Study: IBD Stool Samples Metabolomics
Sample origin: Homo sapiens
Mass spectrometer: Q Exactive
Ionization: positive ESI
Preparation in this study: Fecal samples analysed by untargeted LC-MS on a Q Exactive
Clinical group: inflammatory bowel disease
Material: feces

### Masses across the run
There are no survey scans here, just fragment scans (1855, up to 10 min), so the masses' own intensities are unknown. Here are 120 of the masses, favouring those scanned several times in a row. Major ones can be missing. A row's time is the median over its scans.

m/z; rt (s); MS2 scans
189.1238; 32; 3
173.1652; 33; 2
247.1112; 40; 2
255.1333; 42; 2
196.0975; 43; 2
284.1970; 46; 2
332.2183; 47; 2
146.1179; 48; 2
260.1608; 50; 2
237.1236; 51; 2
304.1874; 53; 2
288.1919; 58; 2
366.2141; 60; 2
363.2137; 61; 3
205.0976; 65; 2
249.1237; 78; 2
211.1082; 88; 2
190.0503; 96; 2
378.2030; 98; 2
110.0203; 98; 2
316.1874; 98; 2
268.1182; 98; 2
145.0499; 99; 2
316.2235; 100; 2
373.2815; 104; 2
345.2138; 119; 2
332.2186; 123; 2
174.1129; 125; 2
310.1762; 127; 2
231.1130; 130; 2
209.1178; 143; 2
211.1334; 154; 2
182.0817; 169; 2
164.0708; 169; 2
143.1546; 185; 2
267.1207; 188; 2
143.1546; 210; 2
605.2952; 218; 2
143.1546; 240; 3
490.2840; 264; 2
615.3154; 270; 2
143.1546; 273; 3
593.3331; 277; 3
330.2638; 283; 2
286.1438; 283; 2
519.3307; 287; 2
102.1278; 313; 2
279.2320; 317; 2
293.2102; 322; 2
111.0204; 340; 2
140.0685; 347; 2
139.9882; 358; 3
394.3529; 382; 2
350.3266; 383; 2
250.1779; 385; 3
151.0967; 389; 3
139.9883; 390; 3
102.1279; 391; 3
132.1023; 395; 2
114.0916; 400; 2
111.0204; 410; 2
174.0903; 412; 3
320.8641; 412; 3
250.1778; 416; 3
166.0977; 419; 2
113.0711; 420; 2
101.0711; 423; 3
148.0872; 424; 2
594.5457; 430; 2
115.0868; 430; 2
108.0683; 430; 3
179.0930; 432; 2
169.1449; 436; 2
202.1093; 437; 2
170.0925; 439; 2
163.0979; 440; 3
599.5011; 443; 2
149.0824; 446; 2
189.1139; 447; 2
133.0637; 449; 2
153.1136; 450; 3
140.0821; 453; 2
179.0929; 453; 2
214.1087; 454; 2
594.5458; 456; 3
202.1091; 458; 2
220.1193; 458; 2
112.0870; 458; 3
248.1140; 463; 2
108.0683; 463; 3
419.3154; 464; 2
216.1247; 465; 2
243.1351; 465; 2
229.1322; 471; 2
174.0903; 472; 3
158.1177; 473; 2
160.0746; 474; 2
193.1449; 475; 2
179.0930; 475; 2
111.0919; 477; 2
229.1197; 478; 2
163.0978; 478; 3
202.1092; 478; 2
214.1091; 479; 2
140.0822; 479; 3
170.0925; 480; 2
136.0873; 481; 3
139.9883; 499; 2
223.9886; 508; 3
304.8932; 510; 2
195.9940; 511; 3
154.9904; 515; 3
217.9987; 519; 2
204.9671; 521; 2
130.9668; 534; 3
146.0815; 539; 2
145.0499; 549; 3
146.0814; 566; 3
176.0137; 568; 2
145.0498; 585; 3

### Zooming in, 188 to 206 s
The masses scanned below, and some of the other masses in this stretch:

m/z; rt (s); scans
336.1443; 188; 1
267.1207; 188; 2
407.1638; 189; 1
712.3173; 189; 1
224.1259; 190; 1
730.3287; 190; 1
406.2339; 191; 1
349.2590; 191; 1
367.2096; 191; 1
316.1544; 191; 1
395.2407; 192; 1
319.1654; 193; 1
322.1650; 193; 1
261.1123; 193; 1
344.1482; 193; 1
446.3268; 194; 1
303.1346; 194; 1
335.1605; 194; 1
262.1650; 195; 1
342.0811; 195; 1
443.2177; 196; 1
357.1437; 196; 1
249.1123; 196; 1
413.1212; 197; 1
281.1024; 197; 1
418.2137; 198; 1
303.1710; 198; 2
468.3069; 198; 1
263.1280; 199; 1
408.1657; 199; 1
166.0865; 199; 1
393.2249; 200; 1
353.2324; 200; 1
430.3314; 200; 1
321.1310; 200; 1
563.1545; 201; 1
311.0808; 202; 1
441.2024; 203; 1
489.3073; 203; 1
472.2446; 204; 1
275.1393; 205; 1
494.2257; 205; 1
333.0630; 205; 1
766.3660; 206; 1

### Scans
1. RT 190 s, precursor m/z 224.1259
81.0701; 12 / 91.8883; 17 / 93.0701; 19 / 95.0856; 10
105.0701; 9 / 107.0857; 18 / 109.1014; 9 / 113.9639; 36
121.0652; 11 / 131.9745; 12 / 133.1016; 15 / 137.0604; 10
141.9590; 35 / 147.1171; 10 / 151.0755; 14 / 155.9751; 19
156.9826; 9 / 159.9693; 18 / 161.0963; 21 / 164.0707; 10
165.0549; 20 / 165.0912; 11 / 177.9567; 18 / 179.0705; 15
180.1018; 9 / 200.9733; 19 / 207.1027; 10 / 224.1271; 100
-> Tentative composition C10H19NNaO3+. This ion alone may not settle the call. Some main peaks are unassigned, so the spectrum may be mixed.

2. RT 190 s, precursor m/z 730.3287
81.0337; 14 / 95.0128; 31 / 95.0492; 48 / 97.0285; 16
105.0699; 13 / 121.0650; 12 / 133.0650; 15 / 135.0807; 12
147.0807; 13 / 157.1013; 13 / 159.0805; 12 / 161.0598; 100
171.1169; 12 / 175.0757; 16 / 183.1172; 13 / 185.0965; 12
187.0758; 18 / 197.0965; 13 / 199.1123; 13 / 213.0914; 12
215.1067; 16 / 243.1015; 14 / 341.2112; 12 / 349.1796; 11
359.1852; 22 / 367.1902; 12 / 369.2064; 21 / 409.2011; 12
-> [M+NH4]+ of C34H48O16; a weak lead is Nomilinic acid glycoside, CC(=O)OC(CC(=O)O)C1(C)C(C(C)(C)O)CC(=O)C2(C)C1CCC(C)(C(OC1OC(CO)C(O)C(O)C1O)c1ccoc1)C21OC1C(=O)O or something close to it.
Possible structures for C34H48O16 [M+NH4]+ (probability): Nomilinic acid glycoside, CC(=O)OC(CC(=O)O)C1(C)C(C(C)(C)O)CC(=O)C2(C)C1CCC(C)(C(OC1OC(CO)C(O)C(O)C1O)c1ccoc1)C21OC1C(=O)O 0.40; none of these 0.60
Peak formulas, by exact mass: 81.0337 C5H5O+; 95.0128 C5H3O2+; 95.0492 C6H7O+; 97.0285 C5H5O2+; 105.0699 C8H9+; 121.0650 C8H9O+; 133.0650 C9H9O+; 135.0807 C9H11O+; 147.0807 C10H11O+; 157.1013 C12H13+; 159.0805 C11H11O+; 161.0598 C10H9O2+; 171.1169 C13H15+; 175.0757 C11H11O2+; 183.1172 C14H15+; 185.0965 C13H13O+; 187.0758 C12H11O2+; 197.0965 C14H13O+; 199.1123 C14H15O+; 213.0914 C14H13O2+; 215.1067 C14H15O2+; 243.1015 C15H15O3+; 341.2112 C22H29O3+; 349.1796 C23H25O3+; 359.1852 C21H27O5+; 367.1902 C23H27O4+; 369.2064 C23H29O4+

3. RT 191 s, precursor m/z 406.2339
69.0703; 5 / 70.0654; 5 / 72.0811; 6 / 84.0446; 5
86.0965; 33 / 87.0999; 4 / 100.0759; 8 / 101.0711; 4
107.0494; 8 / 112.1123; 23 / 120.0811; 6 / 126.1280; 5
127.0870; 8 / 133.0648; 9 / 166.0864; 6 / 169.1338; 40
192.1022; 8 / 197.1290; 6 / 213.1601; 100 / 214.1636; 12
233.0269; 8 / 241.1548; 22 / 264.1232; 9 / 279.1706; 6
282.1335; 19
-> Likely formula C21H31N3O5 ([M+H]+, ion C21H32N3O5+).
Peak formulas, by exact mass: 69.0703 C5H9+; 70.0654 C4H8N+; 72.0811 C4H10N+; 84.0446 C4H6NO+; 86.0965 C5H12N+; 100.0759 C5H10NO+; 101.0711 C4H9N2O+; 107.0494 C7H7O+; 112.1123 C7H14N+; 120.0811 C8H10N+; 126.1280 C8H16N+; 127.0870 C6H11N2O+; 133.0648 C9H9O+; 166.0864 C9H12NO2+; 169.1338 C9H17N2O+; 192.1022 C11H14NO2+; 197.1290 C10H17N2O2+; 213.1601 C11H21N2O2+; 241.1548 C12H21N2O3+; 264.1232 C14H18NO4+; 279.1706 C15H23N2O3+; 282.1335 C14H20NO5+

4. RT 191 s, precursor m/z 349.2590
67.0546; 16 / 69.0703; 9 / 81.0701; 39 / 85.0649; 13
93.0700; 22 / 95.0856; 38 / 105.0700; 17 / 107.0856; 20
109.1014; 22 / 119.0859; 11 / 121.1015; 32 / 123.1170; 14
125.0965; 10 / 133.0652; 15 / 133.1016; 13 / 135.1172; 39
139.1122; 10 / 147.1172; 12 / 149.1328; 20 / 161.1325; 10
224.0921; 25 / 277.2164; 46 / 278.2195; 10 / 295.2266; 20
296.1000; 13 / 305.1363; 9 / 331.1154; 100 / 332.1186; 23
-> Likely formula C18H36O6 ([M+H]+, ion C18H37O6+). Likely class: Fatty Acyls.
Possible structures for C18H36O6 [M+H]+ (probability): 9,10,12,13-Tetrahydroxyoctadecanoic acid, CCCCCC(O)C(O)CC(O)C(O)CCCCCCCC(=O)O 0.18; O=C(O)CCCCCCCC(O)CCC(O)C(O)CCCCCO (in silico) 0.05; none of these 0.77
Peak formulas, by exact mass: 67.0546 C5H7+; 69.0703 C5H9+; 81.0701 C6H9+; 85.0649 C5H9O+; 93.0700 C7H9+; 95.0856 C7H11+; 105.0700 C8H9+; 107.0856 C8H11+; 109.1014 C8H13+; 119.0859 C9H11+; 121.1015 C9H13+; 123.1170 C9H15+; 125.0965 C8H13O+; 133.0652 C9H9O+; 133.1016 C10H13+; 135.1172 C10H15+; 139.1122 C9H15O+; 147.1172 C11H15+; 149.1328 C11H17+; 161.1325 C12H17+; 277.2164 C18H29O2+; 295.2266 C18H31O3+ (3 H2O lost)

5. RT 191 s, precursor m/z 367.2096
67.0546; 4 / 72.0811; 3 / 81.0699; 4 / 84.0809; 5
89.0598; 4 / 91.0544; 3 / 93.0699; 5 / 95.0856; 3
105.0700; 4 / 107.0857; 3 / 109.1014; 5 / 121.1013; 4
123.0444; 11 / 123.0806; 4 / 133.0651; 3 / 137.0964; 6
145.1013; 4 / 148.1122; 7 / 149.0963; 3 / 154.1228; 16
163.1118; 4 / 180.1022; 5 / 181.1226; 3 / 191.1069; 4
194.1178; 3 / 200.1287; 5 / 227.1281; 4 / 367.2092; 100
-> Small ions: 163.1118 C11H15O+, 154.1228 C9H16NO+, 149.0963 C10H13O+, 148.1122 C10H14N+, 145.1013 C11H13+, 137.0964 C9H13O+, 123.0806 C8H11O+, 123.0444 C7H7O2+, 121.1013 C9H13+, 109.1014 C8H13+, 107.0857 C8H11+, 105.0700 C8H9+, 95.0856 C7H11+, 93.0699 C7H9+, 91.0544 C7H7+, 89.0598 C4H9O2+, 84.0809 C5H10N+, 81.0699 C6H9+, 72.0811 C4H10N+, 67.0546 C5H7+. No confident formula. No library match.

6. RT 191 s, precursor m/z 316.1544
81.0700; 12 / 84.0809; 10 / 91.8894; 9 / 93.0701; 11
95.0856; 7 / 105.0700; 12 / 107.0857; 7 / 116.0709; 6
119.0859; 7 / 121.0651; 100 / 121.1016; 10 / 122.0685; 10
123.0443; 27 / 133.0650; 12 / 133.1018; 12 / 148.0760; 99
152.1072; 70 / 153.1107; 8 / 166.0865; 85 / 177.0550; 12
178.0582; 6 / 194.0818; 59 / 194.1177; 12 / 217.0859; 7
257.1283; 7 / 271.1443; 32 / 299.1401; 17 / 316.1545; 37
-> The ion is C18H22NO4+.
Possible structures for C18H21NO4 [M+H]+ (probability): CN(CCc1ccc(O)cc1)C(=O)CCc1ccc(O)c(O)c1 (in silico) 0.14; none of these 0.86
Peak formulas, by exact mass: 81.0700 C6H9+; 84.0809 C5H10N+; 93.0701 C7H9+; 95.0856 C7H11+; 105.0700 C8H9+; 107.0857 C8H11+; 116.0709 C5H10NO2+; 119.0859 C9H11+; 121.0651 C8H9O+; 121.1016 C9H13+; 123.0443 C7H7O2+; 133.0650 C9H9O+; 133.1018 C10H13+; 148.0760 C9H10NO+; 152.1072 C9H14NO+; 166.0865 C9H12NO2+; 177.0550 C10H9O3+; 194.0818 C10H12NO3+; 194.1177 C11H16NO2+; 217.0859 C13H13O3+ (C5H9NO lost); 316.1545 precursor

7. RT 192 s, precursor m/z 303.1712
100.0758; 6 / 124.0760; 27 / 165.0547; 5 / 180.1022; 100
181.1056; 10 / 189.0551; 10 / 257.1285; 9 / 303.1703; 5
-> Tentative composition C17H23N2O3+.
Peak formulas, by exact mass: 100.0758 C5H10NO+; 124.0760 C7H10NO+; 165.0547 C9H9O3+; 180.1022 C10H14NO2+; 189.0551 C11H9O3+; 257.1285 C15H17N2O2+ (C2H6O lost); 303.1703 precursor

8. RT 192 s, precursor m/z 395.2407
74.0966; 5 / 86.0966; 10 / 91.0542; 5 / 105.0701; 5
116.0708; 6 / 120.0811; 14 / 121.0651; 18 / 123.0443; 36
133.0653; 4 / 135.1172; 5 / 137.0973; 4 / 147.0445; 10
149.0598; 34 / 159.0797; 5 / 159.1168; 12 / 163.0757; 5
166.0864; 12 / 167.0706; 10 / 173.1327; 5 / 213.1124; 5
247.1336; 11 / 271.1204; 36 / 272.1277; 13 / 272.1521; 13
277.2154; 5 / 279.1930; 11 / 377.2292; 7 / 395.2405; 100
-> Losses from the precursor: H2O to 377.2292. Small ions: 173.1327 C13H17+, 159.1168 C12H15+, 135.1172 C10H15+, 123.0443 C7H7O2+, 121.0651 C8H9O+, 120.0811 C8H10N+, 116.0708 C5H10NO2+, 105.0701 C8H9+, 91.0542 C7H7+, 86.0966 C5H12N+, 74.0966 C4H12N+. No confident formula. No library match.

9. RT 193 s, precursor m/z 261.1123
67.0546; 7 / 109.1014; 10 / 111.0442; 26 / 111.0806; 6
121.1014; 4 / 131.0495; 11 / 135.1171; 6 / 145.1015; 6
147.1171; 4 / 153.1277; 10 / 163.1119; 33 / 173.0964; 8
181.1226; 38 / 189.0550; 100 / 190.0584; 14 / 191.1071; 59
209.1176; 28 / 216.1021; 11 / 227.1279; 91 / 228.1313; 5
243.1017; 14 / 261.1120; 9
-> Tentative composition C15H17O4+.
Peak formulas, by exact mass: 67.0546 C5H7+; 109.1014 C8H13+; 111.0442 C6H7O2+; 111.0806 C7H11O+; 121.1014 C9H13+; 131.0495 C9H7O+; 145.1015 C11H13+; 147.1171 C11H15+; 163.1119 C11H15O+ (C4H2O3 lost); 173.0964 C12H13O+ (C3H4O3 lost); 189.0550 C11H9O3+ (C4H8O lost); 191.1071 C12H15O2+ (C3H2O2 lost); 243.1017 C15H15O3+ (H2O lost); 261.1120 precursor

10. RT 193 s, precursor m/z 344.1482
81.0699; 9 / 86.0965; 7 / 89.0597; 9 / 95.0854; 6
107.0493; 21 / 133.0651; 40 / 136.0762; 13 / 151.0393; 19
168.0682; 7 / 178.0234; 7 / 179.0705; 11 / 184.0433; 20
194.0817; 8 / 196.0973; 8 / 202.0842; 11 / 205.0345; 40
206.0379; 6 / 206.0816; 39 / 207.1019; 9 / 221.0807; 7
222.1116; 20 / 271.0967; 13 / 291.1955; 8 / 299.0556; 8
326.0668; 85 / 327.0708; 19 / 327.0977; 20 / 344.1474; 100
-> Small ions: 136.0762 C8H10NO+, 107.0493 C7H7O+, 95.0854 C7H11+, 89.0597 C4H9O2+, 86.0965 C5H12N+, 81.0699 C6H9+. No confident formula. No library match.

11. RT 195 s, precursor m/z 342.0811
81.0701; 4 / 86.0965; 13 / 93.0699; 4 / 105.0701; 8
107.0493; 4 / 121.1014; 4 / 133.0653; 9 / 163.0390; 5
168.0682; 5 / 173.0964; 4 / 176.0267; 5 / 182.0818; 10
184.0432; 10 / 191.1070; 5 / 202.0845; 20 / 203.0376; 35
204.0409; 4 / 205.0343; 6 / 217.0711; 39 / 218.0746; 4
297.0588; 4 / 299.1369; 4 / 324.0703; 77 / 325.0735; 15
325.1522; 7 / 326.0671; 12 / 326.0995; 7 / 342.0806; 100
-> Tentatively alpha-Hydroxymidazolam, OCc1ncc2n1-c1ccc(Cl)cc1C(c1ccccc1F)=NC2 (C18H13ClFN3O, [M+H]+).
Possible structures for C18H13ClFN3O [M+H]+ (probability): alpha-Hydroxymidazolam, OCc1ncc2n1-c1ccc(Cl)cc1C(c1ccccc1F)=NC2 0.66; 4-hydroxymidazolam, Cc1ncc2n1-c1ccc(Cl)cc1C(c1ccccc1F)=NC2O 0.07; none of these 0.27
Peak formulas, by exact mass: 81.0701 C6H9+; 93.0699 C7H9+; 105.0701 C8H9+; 107.0493 C7H7O+; 133.0653 C9H9O+; 173.0964 C12H13O+; 184.0432 C11H5FN2+•; 297.0588 C17H11ClFN2+ (CH3NO lost); 324.0703 C18H12ClFN3+ (H2O lost); 342.0806 precursor

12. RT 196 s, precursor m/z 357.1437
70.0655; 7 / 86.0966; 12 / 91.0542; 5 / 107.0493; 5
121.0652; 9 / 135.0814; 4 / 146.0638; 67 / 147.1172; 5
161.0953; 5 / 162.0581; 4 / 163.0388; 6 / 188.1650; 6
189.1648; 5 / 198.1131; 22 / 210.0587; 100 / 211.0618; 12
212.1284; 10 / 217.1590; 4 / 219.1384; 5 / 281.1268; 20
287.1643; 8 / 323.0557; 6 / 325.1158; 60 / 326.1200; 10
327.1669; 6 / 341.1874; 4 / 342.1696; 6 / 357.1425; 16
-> Tentative composition C17H22N2NaO5+. This ion alone may not settle the call. Some main peaks are unassigned, so the spectrum may be mixed.

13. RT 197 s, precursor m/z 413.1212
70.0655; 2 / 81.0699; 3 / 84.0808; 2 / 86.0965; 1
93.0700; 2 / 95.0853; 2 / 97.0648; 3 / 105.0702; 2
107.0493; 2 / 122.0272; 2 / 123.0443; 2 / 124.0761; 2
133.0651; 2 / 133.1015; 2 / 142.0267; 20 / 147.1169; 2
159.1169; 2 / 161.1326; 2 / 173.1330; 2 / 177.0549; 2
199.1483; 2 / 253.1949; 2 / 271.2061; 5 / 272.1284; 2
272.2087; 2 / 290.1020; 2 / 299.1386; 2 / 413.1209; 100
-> Tentative composition C20H22NaO8+.
Peak formulas, by exact mass: 81.0699 C6H9+; 93.0700 C7H9+; 95.0853 C7H11+; 97.0648 C6H9O+; 105.0702 C8H9+; 107.0493 C7H7O+; 123.0443 C7H7O2+; 133.0651 C9H9O+; 133.1015 C10H13+; 142.0267 C6H6O4+•; 147.1169 C11H15+; 159.1169 C12H15+; 161.1326 C12H17+; 173.1330 C13H17+; 177.0549 C10H9O3+; 199.1483 C15H19+; 413.1209 precursor

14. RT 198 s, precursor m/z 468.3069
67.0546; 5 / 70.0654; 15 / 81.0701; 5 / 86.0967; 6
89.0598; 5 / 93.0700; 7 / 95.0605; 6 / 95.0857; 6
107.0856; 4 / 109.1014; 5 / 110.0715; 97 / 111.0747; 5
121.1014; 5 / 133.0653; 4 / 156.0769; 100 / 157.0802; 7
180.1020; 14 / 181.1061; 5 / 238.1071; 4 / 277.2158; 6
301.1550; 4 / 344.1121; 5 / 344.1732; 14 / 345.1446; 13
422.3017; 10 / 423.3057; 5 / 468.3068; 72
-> Tentative composition C24H42N3O6+.
Peak formulas, by exact mass: 67.0546 C5H7+; 70.0654 C4H8N+; 81.0701 C6H9+; 86.0967 C5H12N+; 93.0700 C7H9+; 95.0605 C5H7N2+; 95.0857 C7H11+; 107.0856 C8H11+; 109.1014 C8H13+; 110.0715 C5H8N3+; 121.1014 C9H13+; 133.0653 C9H9O+; 156.0769 C6H10N3O2+; 180.1020 C10H14NO2+; 238.1071 C12H16NO4+; 277.2158 C18H29O2+; 422.3017 C23H40N3O4+ (CH2O2 lost); 468.3068 precursor

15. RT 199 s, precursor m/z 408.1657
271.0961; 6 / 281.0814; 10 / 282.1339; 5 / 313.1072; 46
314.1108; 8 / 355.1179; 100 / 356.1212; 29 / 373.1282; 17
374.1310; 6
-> Tentatively COc1cc(CCC(=O)O)cc(-c2cc(CCC(=O)O)cc(OC)c2O)c1O (C20H22O8, [M+NH4]+). Likely class: Phenylpropanoic acids.
Possible structures for C20H22O8 [M+NH4]+ (probability): COc1cc(CCC(=O)O)cc(-c2cc(CCC(=O)O)cc(OC)c2O)c1O 0.63; none of these 0.37
Peak formulas, by exact mass: 271.0961 C16H15O4+; 281.0814 C17H13O4+; 282.1339 C14H20NO5+; 313.1072 C18H17O5+; 355.1179 C20H19O6+ (2 H2O + NH3 lost); 373.1282 C20H21O7+ (H2O + NH3 lost)

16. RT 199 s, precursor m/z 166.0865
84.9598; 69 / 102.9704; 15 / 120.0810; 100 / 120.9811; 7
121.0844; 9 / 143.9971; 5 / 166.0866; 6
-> Likely Phenylalanine, NC(Cc1ccccc1)C(=O)O (C9H11NO2, [M+H]+).
Possible structures for C9H11NO2 [M+H]+ (probability): Phenylalanine, NC(Cc1ccccc1)C(=O)O 0.83; none of these 0.17
Peak formulas, by exact mass: 120.0810 C8H10N+ phenylalanine immonium; 166.0866 precursor

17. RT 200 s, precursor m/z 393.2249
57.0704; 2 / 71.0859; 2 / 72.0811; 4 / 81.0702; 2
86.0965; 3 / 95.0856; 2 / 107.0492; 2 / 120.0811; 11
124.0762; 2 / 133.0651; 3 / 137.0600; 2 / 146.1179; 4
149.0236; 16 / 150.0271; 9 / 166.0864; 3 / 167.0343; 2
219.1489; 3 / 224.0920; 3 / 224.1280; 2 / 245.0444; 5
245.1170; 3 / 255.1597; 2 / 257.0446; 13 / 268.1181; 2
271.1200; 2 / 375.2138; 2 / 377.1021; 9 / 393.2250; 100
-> Losses from the precursor: H2O to 375.2138. Small ions: 146.1179 C7H16NO2+, 137.0600 C8H9O2+, 124.0762 C7H10NO+, 120.0811 C8H10N+, 107.0492 C7H7O+, 95.0856 C7H11+, 86.0965 C5H12N+, 81.0702 C6H9+, 72.0811 C4H10N+, 71.0859 C5H11+, 57.0704 C4H9+. No confident formula. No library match.

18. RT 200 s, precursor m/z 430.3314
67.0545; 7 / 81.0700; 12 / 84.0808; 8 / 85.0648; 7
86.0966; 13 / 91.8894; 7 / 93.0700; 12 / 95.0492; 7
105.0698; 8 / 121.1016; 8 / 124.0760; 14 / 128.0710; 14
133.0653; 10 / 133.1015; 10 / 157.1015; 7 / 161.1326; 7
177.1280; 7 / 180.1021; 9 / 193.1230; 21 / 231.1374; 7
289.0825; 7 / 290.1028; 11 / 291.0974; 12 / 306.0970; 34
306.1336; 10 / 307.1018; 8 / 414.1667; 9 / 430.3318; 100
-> Likely formula C27H43NO3 ([M+H]+, ion C27H44NO3+). A better scan would help confirm this.
Peak formulas, by exact mass: 67.0545 C5H7+; 81.0700 C6H9+; 84.0808 C5H10N+; 85.0648 C5H9O+; 86.0966 C5H12N+; 93.0700 C7H9+; 95.0492 C6H7O+; 105.0698 C8H9+; 121.1016 C9H13+; 124.0760 C7H10NO+; 128.0710 C6H10NO2+; 133.0653 C9H9O+; 133.1015 C10H13+; 157.1015 C12H13+; 161.1326 C12H17+; 177.1280 C12H17O+; 180.1021 C10H14NO2+; 193.1230 C12H17O2+; 430.3318 precursor

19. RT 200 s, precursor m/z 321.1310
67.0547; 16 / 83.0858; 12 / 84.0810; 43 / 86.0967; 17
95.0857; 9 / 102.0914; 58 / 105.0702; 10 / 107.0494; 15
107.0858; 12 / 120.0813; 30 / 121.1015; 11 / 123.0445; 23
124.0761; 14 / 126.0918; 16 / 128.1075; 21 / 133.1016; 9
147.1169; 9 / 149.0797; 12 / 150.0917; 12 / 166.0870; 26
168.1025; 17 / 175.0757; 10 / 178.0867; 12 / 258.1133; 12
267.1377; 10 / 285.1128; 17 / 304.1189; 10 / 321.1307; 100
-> Small ions: 168.1025 C9H14NO2+, 166.0870 C9H12NO2+, 150.0917 C9H12NO+, 147.1169 C11H15+, 133.1016 C10H13+, 128.1075 C7H14NO+, 126.0918 C7H12NO+, 124.0761 C7H10NO+, 123.0445 C7H7O2+, 121.1015 C9H13+, 120.0813 C8H10N+, 107.0858 C8H11+, 107.0494 C7H7O+, 105.0702 C8H9+, 102.0914 C5H12NO+, 95.0857 C7H11+, 86.0967 C5H12N+, 84.0810 C5H10N+, 83.0858 C6H11+, 67.0547 C5H7+. No confident formula. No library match.

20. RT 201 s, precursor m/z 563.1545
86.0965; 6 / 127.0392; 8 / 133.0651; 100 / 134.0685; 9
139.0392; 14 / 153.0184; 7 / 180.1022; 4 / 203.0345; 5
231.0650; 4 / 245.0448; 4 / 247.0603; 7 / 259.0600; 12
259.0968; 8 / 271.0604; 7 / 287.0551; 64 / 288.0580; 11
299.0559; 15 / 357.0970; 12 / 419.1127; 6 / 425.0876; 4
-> Likely formula C30H26O11 ([M+H]+, ion C30H27O11+). Likely class: Flavonoids.
Peak formulas, by exact mass: 127.0392 C6H7O3+; 133.0651 C9H9O+; 139.0392 C7H7O3+; 153.0184 C7H5O4+; 203.0345 C11H7O4+; 231.0650 C13H11O4+; 245.0448 C13H9O5+; 247.0603 C13H11O5+; 259.0600 C14H11O5+; 259.0968 C15H15O4+; 271.0604 C15H11O5+; 287.0551 C15H11O6+; 299.0559 C16H11O6+; 357.0970 C19H17O7+; 419.1127 C24H19O7+; 425.0876 C22H17O9+

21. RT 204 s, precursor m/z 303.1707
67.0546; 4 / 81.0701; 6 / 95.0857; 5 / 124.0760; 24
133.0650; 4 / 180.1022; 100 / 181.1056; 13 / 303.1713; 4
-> Tentative composition C17H23N2O3+.
Peak formulas, by exact mass: 67.0546 C5H7+; 81.0701 C6H9+; 95.0857 C7H11+; 124.0760 C7H10NO+; 133.0650 C9H9O+; 180.1022 C10H14NO2+; 303.1713 precursor

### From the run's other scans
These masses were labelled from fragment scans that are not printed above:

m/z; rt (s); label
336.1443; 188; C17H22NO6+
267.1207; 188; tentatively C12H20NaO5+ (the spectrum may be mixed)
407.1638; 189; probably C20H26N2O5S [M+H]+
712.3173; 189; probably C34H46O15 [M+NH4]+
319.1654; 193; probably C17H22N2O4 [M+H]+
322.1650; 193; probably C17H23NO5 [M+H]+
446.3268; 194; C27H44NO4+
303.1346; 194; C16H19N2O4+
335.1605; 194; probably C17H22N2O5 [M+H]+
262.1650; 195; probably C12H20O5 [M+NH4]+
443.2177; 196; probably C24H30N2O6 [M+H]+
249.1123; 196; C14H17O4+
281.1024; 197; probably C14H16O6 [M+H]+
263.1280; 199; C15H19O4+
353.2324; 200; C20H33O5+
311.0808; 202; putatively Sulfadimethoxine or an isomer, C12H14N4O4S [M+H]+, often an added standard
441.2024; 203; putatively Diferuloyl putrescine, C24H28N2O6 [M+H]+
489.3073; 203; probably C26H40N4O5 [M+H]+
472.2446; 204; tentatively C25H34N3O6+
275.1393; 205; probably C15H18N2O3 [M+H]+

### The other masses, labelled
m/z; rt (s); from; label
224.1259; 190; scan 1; tentatively C10H19NNaO3+ (the spectrum may be mixed)
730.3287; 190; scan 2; tentatively Nomilinic acid glycoside or an isomer, C34H48O16 [M+NH4]+
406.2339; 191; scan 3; probably C21H31N3O5 [M+H]+
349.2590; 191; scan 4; probably C18H36O6 [M+H]+
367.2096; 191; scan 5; unlabelled
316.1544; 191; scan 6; C18H22NO4+
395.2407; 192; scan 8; unlabelled
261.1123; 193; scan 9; tentatively C15H17O4+
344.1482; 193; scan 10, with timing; probably [M+Na]+ of the molecule that gives 322.1650 (C17H23NO5)
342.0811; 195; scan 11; tentatively alpha-Hydroxymidazolam, C18H13ClFN3O [M+H]+
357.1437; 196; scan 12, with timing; probably [M+Na]+ of the molecule that gives 335.1605 (C17H22N2O5)
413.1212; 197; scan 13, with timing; probably [M+Na]+ of the molecule that gives 408.1657 (C20H22O8)
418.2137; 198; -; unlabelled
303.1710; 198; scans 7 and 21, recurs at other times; tentatively C17H23N2O3+ (perhaps background, or a peak's tail)
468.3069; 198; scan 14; tentatively C24H42N3O6+
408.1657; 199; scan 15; tentatively COc1cc(CCC(=O)O)cc(-c2cc(CCC(=O)O)cc(OC)c2O)c1O, C20H22O8 [M+NH4]+
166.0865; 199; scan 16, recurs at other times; likely Phenylalanine, C9H11NO2 [M+H]+ (perhaps background, or a peak's tail)
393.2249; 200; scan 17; unlabelled
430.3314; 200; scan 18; probably C27H43NO3 [M+H]+
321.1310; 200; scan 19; unlabelled
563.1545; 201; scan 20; probably C30H26O11 [M+H]+
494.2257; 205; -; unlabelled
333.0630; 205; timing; probably [M+Na]+ of the molecule that gives 311.0808 (putatively Sulfadimethoxine or an isomer), often an added standard
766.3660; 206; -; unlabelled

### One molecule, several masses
- At 193 s, 2 masses probably come from one molecule, C17H23NO5: 322.1650 [M+H]+ and 344.1482 [M+Na]+.
- At 194 s, 2 masses probably come from one molecule, C17H22N2O5: 335.1605 [M+H]+ and 357.1437 [M+Na]+.
- At 199 s, 2 masses probably come from one molecule, tentatively COc1cc(CCC(=O)O)cc(-c2cc(CCC(=O)O)cc(OC)c2O)c1O (C20H22O8): 408.1657 [M+NH4]+ and 413.1212 [M+Na]+.
- At 202 s, 2 masses probably come from one molecule, putatively Sulfadimethoxine or an isomer (C12H14N4O4S), often an added standard: 311.0808 [M+H]+ and 333.0630 [M+Na]+.